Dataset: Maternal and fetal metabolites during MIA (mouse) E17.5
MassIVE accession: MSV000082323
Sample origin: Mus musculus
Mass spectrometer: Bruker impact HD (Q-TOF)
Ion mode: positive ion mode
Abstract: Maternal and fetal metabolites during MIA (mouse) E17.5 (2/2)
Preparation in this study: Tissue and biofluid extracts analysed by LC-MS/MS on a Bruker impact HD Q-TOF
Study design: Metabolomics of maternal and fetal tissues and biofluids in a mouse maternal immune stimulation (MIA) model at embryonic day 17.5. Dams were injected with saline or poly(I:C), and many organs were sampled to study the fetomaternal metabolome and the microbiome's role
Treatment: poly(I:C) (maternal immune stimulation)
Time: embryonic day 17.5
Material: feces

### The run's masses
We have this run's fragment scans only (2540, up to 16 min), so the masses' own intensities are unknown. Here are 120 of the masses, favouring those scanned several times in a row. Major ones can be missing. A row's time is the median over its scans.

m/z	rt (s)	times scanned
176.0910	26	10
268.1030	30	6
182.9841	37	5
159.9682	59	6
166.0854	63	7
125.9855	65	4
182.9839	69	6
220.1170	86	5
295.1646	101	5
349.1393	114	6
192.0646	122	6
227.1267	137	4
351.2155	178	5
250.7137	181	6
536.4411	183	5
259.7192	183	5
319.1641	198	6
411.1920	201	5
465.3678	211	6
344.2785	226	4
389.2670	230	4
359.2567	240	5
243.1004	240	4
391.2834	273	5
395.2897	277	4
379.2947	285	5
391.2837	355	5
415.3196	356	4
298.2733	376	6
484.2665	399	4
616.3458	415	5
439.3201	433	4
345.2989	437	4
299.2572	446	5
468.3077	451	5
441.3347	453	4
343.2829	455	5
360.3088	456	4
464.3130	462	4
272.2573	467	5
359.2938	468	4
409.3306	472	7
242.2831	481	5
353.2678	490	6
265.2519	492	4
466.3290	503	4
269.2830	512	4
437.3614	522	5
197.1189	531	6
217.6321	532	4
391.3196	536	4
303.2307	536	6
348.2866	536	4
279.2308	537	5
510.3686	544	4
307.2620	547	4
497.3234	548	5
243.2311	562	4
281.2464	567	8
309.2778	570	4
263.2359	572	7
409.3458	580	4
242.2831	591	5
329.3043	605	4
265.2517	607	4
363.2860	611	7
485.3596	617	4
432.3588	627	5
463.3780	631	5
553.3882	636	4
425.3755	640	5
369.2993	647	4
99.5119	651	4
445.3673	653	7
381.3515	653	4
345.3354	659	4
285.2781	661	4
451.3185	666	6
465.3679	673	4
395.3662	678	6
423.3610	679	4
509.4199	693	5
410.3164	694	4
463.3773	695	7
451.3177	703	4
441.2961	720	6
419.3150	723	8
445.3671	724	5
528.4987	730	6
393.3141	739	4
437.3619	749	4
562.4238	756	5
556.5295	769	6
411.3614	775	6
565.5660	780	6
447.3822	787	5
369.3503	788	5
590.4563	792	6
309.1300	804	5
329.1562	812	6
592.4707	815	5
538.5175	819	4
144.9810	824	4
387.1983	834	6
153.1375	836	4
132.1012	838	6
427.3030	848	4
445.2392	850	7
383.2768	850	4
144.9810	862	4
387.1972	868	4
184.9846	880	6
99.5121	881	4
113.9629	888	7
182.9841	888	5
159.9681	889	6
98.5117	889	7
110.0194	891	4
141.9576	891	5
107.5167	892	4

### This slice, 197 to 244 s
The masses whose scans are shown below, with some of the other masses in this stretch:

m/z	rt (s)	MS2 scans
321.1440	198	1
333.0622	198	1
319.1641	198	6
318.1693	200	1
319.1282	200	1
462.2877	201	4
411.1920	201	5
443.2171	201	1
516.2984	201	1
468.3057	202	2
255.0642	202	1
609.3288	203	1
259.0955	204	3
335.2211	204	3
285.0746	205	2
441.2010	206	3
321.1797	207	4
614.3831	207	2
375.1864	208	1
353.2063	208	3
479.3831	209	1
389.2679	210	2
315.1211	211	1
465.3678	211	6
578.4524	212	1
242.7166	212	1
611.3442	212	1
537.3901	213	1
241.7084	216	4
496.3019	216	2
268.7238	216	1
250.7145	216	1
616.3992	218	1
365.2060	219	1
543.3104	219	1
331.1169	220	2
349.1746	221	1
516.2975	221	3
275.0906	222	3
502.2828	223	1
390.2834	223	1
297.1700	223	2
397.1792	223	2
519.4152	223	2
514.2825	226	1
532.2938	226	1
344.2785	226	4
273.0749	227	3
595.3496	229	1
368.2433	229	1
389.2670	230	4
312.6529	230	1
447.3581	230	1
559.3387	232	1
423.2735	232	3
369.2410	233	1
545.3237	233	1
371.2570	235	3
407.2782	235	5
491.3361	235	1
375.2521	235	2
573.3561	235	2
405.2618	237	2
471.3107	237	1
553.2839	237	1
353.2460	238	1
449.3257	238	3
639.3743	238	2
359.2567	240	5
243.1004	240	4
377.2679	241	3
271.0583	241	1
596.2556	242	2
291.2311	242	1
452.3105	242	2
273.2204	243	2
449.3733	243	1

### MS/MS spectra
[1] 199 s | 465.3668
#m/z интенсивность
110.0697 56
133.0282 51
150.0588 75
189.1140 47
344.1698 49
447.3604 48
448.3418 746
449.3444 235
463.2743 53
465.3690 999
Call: Tentative composition C27H49N2O4+.
Peak assignments:
133.0282: C8H5O2+
448.3418: C27H46NO4+ (NH3 lost)
465.3690: precursor

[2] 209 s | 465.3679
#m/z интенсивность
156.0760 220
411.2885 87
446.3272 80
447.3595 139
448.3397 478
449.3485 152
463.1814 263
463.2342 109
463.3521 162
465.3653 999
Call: Tentative composition C27H49N2O4+.

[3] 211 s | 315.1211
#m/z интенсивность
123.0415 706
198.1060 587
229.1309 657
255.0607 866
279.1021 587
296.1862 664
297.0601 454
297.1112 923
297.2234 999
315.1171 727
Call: Tentative composition C18H19O5+. Some main peaks are unassigned, so the spectrum may be mixed.

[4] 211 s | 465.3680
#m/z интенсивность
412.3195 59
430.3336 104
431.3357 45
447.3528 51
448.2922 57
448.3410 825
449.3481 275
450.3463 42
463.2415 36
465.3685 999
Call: Ion C27H49N2O4+, likely [M+H]+ of C27H48N2O4; structure open.
Candidates for C27H48N2O4 [M+H]+, with the chance of each:
CC(CCC(=O)NCCCN)C1CCC2C3C(O)C(O)C4CC(O)CCC4(C)C3CCC12C (in silico) (0.15)
CC(CCC(=O)NCCCN)C1C(O)CC2C3C(O)CC4CC(O)CCC4(C)C3CCC21C (in silico) (0.04)
other (0.81)
Peak assignments:
412.3195: C27H42NO2+ (2 H2O + NH3 lost)
447.3528: C27H47N2O3+ (H2O lost)
448.3410: C27H46NO4+ (NH3 lost)
449.3481: C27H47NO4+•
465.3685: precursor

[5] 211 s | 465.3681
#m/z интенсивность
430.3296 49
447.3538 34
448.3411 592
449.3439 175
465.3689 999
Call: Ion C27H49N2O4+, likely [M+H]+ of C27H48N2O4; structure open.
Candidates for C27H48N2O4 [M+H]+, with the chance of each:
CC(CCC(=O)NCCCN)C1CCC2C3C(O)C(O)C4CC(O)CCC4(C)C3CCC12C (in silico) (0.15)
CC(CCC(=O)NCCCN)C1C(O)CC2C3C(O)CC4CC(O)CCC4(C)C3CCC21C (in silico) (0.04)
other (0.81)
Peak assignments:
430.3296: C27H44NO3+ (H2O + NH3 lost)
447.3538: C27H47N2O3+ (H2O lost)
448.3411: C27H46NO4+ (NH3 lost)
465.3689: precursor

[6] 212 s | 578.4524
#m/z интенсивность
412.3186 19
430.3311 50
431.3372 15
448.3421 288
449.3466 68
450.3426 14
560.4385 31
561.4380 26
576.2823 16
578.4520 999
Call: [M+H]+ of C33H59N3O5; best candidate, uncertain: CC(=O)NCCCCNCCCNC(=O)CCC(C)C1CCC2C3C(O)C(O)C4CC(O)CCC4(C)C3CCC12C. Likely class: Steroids and steroid derivatives.
Candidates for C33H59N3O5 [M+H]+, with the chance of each:
CC(=O)NCCCCNCCCNC(=O)CCC(C)C1CCC2C3C(O)C(O)C4CC(O)CCC4(C)C3CCC12C (0.58)
N-acetyl-spermidine-CA, CC(=O)NCCCCNCCCNC(=O)CCC(C)C1CCC2C3C(O)CC4CC(O)CCC4(C)C3CC(O)C12C (0.05)
CC(=O)NCCCNCCCCNC(=O)CCC(C)C1CCC2C3C(O)CC4CC(O)CCC4(C)C3CC(O)C12C (in silico) (0.03)
other (0.34)
Peak assignments:
430.3311: C27H44NO3+
560.4385: C33H58N3O4+ (H2O lost)
578.4520: precursor

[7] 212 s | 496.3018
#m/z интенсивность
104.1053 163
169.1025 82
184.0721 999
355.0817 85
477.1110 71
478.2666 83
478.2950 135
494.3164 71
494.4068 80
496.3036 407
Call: Ion C23H47NO8P+, likely [M+H]+ of C23H46NO8P; structure open.
Peak assignments:
184.0721: C5H15NO4P+
496.3036: precursor

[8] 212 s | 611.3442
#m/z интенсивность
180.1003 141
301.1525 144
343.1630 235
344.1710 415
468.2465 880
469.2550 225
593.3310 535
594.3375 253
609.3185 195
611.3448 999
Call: Losses from the precursor: H2O to 593.3310.

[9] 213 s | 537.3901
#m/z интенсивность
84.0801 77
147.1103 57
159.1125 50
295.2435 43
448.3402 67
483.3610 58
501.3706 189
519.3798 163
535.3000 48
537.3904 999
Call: Ranked ion formulas (unconfirmed): C27H57N2O6S+ 0.09. Losses from the precursor: H2O to 519.3798. Fragments with one fitting formula: 84.0801 C5H10N+.

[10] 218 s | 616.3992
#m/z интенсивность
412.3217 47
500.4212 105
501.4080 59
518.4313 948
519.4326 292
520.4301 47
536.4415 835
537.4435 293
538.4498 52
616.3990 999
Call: Ion C31H58N3O7S+, likely [M+H]+ of C31H57N3O7S; structure open. Likely class: Steroids and steroid derivatives.
Candidates for C31H57N3O7S [M+H]+, with the chance of each:
CC(CCC(=O)NCCCCNCCCN)C1CCC2C3C(O)CC4CC(OS(=O)(=O)O)CCC4(C)C3CC(O)C12C (in silico) (0.07)
CC(CCC(=O)NCCCNCCCCN)C1CCC2C3C(O)CC4CC(OS(=O)(=O)O)CCC4(C)C3CC(O)C12C (in silico) (0.07)
other (0.86)
Peak assignments:
412.3217: C24H46NO2S+
500.4212: C28H58N3O2S+
501.4080: C28H57N2O3S+
518.4313: C31H56N3O3+ (H2O4S lost)
536.4415: C31H58N3O4+ (SO3 lost)
616.3990: precursor

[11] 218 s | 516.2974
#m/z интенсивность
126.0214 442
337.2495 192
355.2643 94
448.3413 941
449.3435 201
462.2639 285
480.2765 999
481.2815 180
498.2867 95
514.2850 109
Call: [M+H]+ of C26H45NO7S; best candidate, uncertain: taurohyocholic acid, CC(CCC(=O)NCCS(=O)(=O)O)C1CCC2C3C(O)C(O)C4CC(O)CCC4(C)C3CCC12C. A better scan would help confirm this.
Candidates for C26H45NO7S [M+H]+, with the chance of each:
taurohyocholic acid, CC(CCC(=O)NCCS(=O)(=O)O)C1CCC2C3C(O)C(O)C4CC(O)CCC4(C)C3CCC12C (0.53)
CC(CCC(=O)NCCS(=O)(=O)O)C1CCC2C3CC(O)C4CC(O)CCC4(C)C3CC(O)C12C (0.06)
CC(CCC(=O)NCCS(=O)(=O)O)C1CCC2C3(O)CCC4CC(O)CCC4(C)C3CC(O)C12C (0.04)
other (0.37)
Peak assignments:
126.0214: C2H8NO3S+
337.2495: C24H33O+
355.2643: C21H39O2S+
462.2639: C26H40NO4S+ (3 H2O lost)
480.2765: C26H42NO5S+ (2 H2O lost)
498.2867: C26H44NO6S+ (H2O lost)

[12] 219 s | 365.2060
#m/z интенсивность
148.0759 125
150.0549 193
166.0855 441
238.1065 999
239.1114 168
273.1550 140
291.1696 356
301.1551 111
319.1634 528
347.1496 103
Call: Tentative composition C19H29N2O5+.
Peak assignments:
148.0759: C9H10NO+
150.0549: C8H8NO2+
166.0855: C9H12NO2+
238.1065: C12H16NO4+
291.1696: C16H23N2O3+ (C3H6O2 lost)
319.1634: C17H23N2O4+ (C2H6O lost)

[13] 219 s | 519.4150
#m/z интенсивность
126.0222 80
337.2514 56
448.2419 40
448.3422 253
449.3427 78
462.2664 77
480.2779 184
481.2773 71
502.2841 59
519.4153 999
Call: No confident match or formula.

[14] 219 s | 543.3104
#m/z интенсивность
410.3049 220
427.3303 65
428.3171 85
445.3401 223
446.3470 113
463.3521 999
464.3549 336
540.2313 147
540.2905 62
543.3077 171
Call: Tentative composition C30H48NaO5S+.
Peak assignments:
445.3401: C30H46NaO+ (H2O4S lost)
446.3470: C30H47NaO+•
463.3521: C30H48NaO2+ (SO3 lost)
543.3077: precursor

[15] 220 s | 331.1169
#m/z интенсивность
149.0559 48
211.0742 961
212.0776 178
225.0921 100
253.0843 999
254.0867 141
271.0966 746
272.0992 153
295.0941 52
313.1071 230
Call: Ion C18H19O6+, likely [M+H]+ of C18H18O6; structure open.
Peak assignments:
211.0742: C14H11O2+
253.0843: C16H13O3+ (C2H6O3 lost)
271.0966: C16H15O4+ (C2H4O2 lost)
295.0941: C18H15O4+ (2 H2O lost)
313.1071: C18H17O5+ (H2O lost)

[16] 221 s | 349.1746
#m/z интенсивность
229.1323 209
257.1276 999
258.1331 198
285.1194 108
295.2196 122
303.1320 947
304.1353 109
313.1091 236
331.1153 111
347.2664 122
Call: Tentative composition C18H25N2O5+.
Peak assignments:
229.1323: C14H17N2O+
257.1276: C15H17N2O2+ (C3H8O3 lost)
303.1320: C16H19N2O4+ (C2H6O lost)

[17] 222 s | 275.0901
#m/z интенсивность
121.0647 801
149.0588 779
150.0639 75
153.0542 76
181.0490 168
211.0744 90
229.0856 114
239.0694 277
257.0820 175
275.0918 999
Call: Ion C15H15O5+, likely [M+H]+ of C15H14O5; structure open.
Candidates for C15H14O5 [M+H]+, with the chance of each:
3'-Hydroxy-O-desmethylangolensin, CC(C(=O)c1ccc(O)c(O)c1O)c1ccc(O)cc1 (0.26)
5'-Hydroxy-O-desmethylangolensin, CC(C(=O)c1cc(O)c(O)cc1O)c1ccc(O)cc1 (0.18)
6'-Hydroxy-O-desmethylangolensin, CC(C(=O)c1c(O)cc(O)cc1O)c1ccc(O)cc1 (0.12)
other (0.44)
Peak assignments:
121.0647: C8H9O+
149.0588: C9H9O2+
153.0542: C8H9O3+
181.0490: C9H9O4+ (C6H6O lost)
211.0744: C14H11O2+ (CH2O2 + H2O lost)
229.0856: C14H13O3+ (CH2O2 lost)
239.0694: C15H11O3+ (2 H2O lost)
275.0918: precursor

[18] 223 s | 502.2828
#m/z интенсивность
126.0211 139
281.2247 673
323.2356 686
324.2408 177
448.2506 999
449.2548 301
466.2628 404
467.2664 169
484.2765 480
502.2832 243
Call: [M+H]+ of C25H43NO7S; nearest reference CC(CC(=O)NCCS(=O)(=O)O)C1CCC2C3C(O)CC4CC(O)CCC4(C)C3CC(O)C12C, or a close isomer.
Peak assignments:
126.0211: C2H8NO3S+
323.2356: C23H31O+
448.2506: C25H38NO4S+ (3 H2O lost)
502.2832: precursor

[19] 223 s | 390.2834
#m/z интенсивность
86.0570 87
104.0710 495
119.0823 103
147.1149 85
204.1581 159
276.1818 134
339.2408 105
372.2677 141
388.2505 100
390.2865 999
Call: Ranked ion formulas (unconfirmed): C20H40NO6+ 0.18. Fragments with one fitting formula: 104.0710 C4H10NO2+.

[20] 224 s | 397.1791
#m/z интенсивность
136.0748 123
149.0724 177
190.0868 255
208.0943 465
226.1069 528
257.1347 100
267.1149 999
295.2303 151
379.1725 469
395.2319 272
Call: Ion C19H29N2O5S+, likely [M+H]+ of C19H28N2O5S; structure open. A better scan would help confirm this.
Candidates for C19H28N2O5S [M+H]+, with the chance of each:
CC(C)(CO)C(O)C(=O)NCCC(=O)NCCSC(=O)Cc1ccccc1 (in silico) (0.19)
other (0.81)
Peak assignments:
136.0748: C8H10NO+
149.0724: C5H13N2OS+
208.0943: C11H14NO3+
226.1069: C11H16NO4+
257.1347: C17H21S+
267.1149: C13H19N2O2S+

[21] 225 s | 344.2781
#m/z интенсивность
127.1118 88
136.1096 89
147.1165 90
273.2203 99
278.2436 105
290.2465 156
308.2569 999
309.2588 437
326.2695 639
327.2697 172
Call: The ion is C19H38NO4+. A better scan would help confirm this.

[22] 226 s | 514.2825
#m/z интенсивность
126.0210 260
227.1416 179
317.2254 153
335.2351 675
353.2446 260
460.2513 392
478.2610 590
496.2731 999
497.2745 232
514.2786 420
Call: Ion C26H44NO7S+, likely [M+H]+ of C26H43NO7S; structure open.
Candidates for C26H43NO7S [M+H]+, with the chance of each:
7-oxo-taurodeoxycholate, CC(CCC(=O)NCCS(=O)(=O)O)C1CCC2C3C(=O)CC4CC(O)CCC4(C)C3CC(O)C12C (0.38)
CC(CCC(=O)NCCS(=O)(=O)O)C1CCC23C4C(CC(O)C12C)C1(C)CCC(O)CC1CC43O (0.04)
other (0.58)
Peak assignments:
126.0210: C2H8NO3S+
227.1416: C16H19O+
317.2254: C24H29+
335.2351: C24H31O+
353.2446: C24H33O2+
460.2513: C26H38NO4S+ (3 H2O lost)
478.2610: C26H40NO5S+ (2 H2O lost)
496.2731: C26H42NO6S+ (H2O lost)
514.2786: precursor

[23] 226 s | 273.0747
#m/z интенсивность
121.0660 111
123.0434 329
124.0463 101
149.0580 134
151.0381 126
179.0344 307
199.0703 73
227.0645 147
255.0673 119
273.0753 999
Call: Ion C15H13O5+, likely [M+H]+ of C15H12O5; structure open.

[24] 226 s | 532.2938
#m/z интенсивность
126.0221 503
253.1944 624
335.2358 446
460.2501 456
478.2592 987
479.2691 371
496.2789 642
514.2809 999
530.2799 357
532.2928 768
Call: Ion C26H46NO8S+, likely [M+H]+ of C26H45NO8S; structure open.
Peak assignments:
126.0221: C2H8NO3S+
253.1944: C19H25+
335.2358: C24H31O+
460.2501: C26H38NO4S+
478.2592: C26H40NO5S+ (3 H2O lost)
479.2691: C26H41NO5S+•
514.2809: C26H44NO7S+ (H2O lost)
532.2928: precursor

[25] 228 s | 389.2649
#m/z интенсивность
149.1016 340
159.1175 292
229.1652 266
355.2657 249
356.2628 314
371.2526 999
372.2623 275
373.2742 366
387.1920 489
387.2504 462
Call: Losses from the precursor: H2O to 371.2526.

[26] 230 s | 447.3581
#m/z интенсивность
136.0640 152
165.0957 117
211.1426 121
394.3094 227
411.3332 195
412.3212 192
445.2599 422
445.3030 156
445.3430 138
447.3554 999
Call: Losses from the precursor: H2O + NH3 to 412.3212.

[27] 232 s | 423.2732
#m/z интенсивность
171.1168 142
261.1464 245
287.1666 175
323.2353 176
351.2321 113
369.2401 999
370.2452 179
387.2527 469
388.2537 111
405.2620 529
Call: Ion C24H39O6+, likely [M+H]+ of C24H38O6; structure open. Likely class: Steroids and steroid derivatives.
Candidates for C24H38O6 [M+H]+, with the chance of each:
CC(CCC(=O)O)C1CCC2C3C(O)CC4CC(O)CCC4(C)C3C(=O)C(O)C12C (0.26)
CC(CCC(=O)O)C1CCC2C3C(O)CC4CC(O)CCC4(C)C3CC(=O)OC12C (0.05)
other (0.69)
Peak assignments:
171.1168: C13H15+
261.1464: C16H21O3+
323.2353: C23H31O+
351.2321: C24H31O2+
369.2401: C24H33O3+ (3 H2O lost)
387.2527: C24H35O4+ (2 H2O lost)
405.2620: C24H37O5+ (H2O lost)

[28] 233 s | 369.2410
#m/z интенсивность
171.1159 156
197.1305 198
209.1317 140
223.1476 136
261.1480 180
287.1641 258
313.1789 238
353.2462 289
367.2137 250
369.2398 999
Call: Tentative composition C24H33O3+.

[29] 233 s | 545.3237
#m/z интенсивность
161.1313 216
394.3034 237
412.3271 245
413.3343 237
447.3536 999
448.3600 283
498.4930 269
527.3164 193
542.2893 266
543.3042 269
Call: Ion C27H49N2O7S+, likely [M+H]+ of C27H48N2O7S; structure open. A better scan would help confirm this.
Candidates for C27H48N2O7S [M+H]+, with the chance of each:
CC(CCC(=O)NCCCN)C1CCC2C3C(O)CC4CC(OS(=O)(=O)O)CCC4(C)C3CC(O)C12C (in silico) (0.13)
CC(CCC(=O)NCCCN)C1CCC2C3C(OS(=O)(=O)O)CC4CC(O)CCC4(C)C3CC(O)C12C (in silico) (0.03)
other (0.84)
Peak assignments:
161.1313: C12H17+
413.3343: C23H45N2O4+
447.3536: C27H47N2O3+ (H2O4S lost)

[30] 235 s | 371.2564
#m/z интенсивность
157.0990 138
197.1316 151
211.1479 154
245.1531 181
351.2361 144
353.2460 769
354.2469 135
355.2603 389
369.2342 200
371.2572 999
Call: The ion is C24H35O3+.

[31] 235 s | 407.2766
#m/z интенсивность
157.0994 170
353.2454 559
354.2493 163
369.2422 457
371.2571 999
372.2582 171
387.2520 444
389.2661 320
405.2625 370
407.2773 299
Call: Tentative composition C24H39O5+.
Peak assignments:
157.0994: C12H13+
353.2454: C24H33O2+ (3 H2O lost)
371.2571: C24H35O3+ (2 H2O lost)
389.2661: C24H37O4+ (H2O lost)
407.2773: precursor

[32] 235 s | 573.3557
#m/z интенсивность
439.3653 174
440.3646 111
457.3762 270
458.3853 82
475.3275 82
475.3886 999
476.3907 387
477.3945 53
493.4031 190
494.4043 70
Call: Ion C29H53N2O7S+, likely [M+H]+ of C29H52N2O7S; structure open. Likely class: Steroids and steroid derivatives.
Candidates for C29H52N2O7S [M+H]+, with the chance of each:
CC(CCC(=O)NCCCCCN)C1CCC2C3C(O)CC4CC(OS(=O)(=O)O)CCC4(C)C3CC(O)C12C (in silico) (0.17)
CC(CCC(=O)NCCCCCN)C1CCC2C3C(O)CC4CC(O)CCC4(C)C3CC(OS(=O)(=O)O)C12C (in silico) (0.03)
other (0.80)
Peak assignments:
475.3886: C29H51N2O3+ (H2O4S lost)

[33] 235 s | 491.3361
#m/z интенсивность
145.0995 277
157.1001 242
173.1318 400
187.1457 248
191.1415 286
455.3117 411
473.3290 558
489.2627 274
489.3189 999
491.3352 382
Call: The ion is C29H47O6+.

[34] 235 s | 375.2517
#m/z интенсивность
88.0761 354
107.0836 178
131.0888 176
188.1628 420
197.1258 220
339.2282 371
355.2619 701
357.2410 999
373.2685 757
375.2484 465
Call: The ion is C23H35O4+. Some main peaks are unassigned, so the spectrum may be mixed.

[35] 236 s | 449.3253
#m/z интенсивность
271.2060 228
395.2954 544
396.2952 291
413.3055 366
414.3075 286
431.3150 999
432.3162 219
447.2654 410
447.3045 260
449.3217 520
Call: Tentative composition C27H45O5+. A better scan would help confirm this.

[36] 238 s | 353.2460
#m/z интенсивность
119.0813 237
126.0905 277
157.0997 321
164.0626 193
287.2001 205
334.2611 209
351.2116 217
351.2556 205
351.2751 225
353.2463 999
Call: Tentative composition C24H33O2+. Possibly formed in the source. Some main peaks are unassigned, so the spectrum may be mixed.

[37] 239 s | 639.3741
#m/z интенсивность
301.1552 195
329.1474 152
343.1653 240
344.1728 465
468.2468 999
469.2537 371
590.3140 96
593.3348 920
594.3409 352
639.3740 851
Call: Ion C35H51N4O7+, likely [M+H]+ of C35H50N4O7; structure open. Likely class: Tetrapyrroles and derivatives.
Peak assignments:
329.1474: C18H21N2O4+
344.1728: C22H22N3O+
468.2468: C26H34N3O5+
469.2537: C28H37O6+
639.3740: precursor

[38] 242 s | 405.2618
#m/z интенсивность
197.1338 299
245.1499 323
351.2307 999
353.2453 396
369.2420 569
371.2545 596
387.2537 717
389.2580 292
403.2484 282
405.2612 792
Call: Elutes with scan 27, and together they fit one molecule, C24H38O6, as [M+H]+ there and [M+H-H2O]+ here. That would make the ion C24H37O5+.

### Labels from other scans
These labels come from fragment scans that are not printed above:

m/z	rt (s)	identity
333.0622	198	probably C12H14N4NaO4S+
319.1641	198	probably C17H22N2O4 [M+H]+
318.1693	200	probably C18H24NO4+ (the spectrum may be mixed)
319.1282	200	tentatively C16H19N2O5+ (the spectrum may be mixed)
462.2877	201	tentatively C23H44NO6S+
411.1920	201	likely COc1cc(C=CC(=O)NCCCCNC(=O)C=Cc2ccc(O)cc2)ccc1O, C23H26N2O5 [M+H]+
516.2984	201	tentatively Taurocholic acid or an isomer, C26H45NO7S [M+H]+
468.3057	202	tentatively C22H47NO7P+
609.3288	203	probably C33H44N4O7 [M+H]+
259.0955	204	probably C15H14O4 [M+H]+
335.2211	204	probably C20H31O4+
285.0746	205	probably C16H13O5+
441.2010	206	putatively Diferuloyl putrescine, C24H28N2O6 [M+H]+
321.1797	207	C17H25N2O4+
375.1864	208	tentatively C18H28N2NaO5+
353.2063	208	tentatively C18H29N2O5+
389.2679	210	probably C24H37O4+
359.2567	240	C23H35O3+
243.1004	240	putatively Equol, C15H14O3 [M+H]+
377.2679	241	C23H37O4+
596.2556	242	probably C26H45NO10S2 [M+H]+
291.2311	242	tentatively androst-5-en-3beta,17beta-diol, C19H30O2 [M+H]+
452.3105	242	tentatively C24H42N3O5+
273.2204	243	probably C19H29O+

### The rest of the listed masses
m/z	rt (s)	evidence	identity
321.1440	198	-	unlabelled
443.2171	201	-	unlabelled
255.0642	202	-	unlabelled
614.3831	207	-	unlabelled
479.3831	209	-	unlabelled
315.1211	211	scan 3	tentatively C18H19O5+ (the spectrum may be mixed)
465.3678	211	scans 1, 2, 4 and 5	probably C27H48N2O4 [M+H]+
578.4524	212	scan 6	tentatively CC(=O)NCCCCNCCCNC(=O)CCC(C)C1CCC2C3C(O)C(O)C4CC(O)CCC4(C)C3CCC12C, C33H59N3O5 [M+H]+
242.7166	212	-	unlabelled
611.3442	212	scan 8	unlabelled
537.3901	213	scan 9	unlabelled
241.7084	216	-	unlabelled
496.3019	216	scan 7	probably C23H46NO8P [M+H]+
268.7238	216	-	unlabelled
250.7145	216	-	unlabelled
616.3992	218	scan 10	probably C31H57N3O7S [M+H]+
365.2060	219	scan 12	tentatively C19H29N2O5+
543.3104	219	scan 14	tentatively C30H48NaO5S+
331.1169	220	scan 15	probably C18H18O6 [M+H]+
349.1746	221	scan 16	tentatively C18H25N2O5+
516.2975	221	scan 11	tentatively taurohyocholic acid, C26H45NO7S [M+H]+
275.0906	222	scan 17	probably C15H14O5 [M+H]+
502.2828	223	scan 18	tentatively CC(CC(=O)NCCS(=O)(=O)O)C1CCC2C3C(O)CC4CC(O)CCC4(C)C3CC(O)C12C or an isomer, C25H43NO7S [M+H]+
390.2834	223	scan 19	unlabelled
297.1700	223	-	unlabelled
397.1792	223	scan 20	probably C19H28N2O5S [M+H]+
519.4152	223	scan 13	unlabelled
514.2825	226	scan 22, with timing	probably [M+H-H2O]+ of the molecule that gives 532.2938 (C26H45NO8S)
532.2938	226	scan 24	probably C26H45NO8S [M+H]+
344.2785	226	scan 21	probably C19H38NO4+
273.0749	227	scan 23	probably C15H12O5 [M+H]+
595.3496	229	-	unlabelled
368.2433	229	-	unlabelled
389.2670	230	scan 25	unlabelled
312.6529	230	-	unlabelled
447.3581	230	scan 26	unlabelled
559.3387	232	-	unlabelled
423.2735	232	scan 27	probably C24H38O6 [M+H]+
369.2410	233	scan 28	tentatively C24H33O3+
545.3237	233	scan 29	probably C27H48N2O7S [M+H]+
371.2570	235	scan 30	probably C24H35O3+
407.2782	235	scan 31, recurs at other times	tentatively C24H39O5+ (perhaps background, or a peak's tail)
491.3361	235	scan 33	probably C29H47O6+
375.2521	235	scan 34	probably C23H35O4+ (the spectrum may be mixed)
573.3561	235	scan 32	probably C29H52N2O7S [M+H]+
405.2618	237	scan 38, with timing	probably [M+H-H2O]+ of the molecule that gives 423.2735 (C24H38O6)
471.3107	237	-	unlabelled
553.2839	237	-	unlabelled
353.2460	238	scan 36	tentatively C24H33O2+ (the spectrum may be mixed)
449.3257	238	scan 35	tentatively C27H45O5+
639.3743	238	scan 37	probably C35H50N4O7 [M+H]+
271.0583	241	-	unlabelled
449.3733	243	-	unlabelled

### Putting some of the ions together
- At 226 s, 2 masses probably come from one molecule, C26H45NO8S: 532.2938 [M+H]+ and 514.2825 [M+H-H2O]+.
- At 232 s, 2 masses probably come from one molecule, C24H38O6: 423.2735 [M+H]+ and 405.2618 [M+H-H2O]+.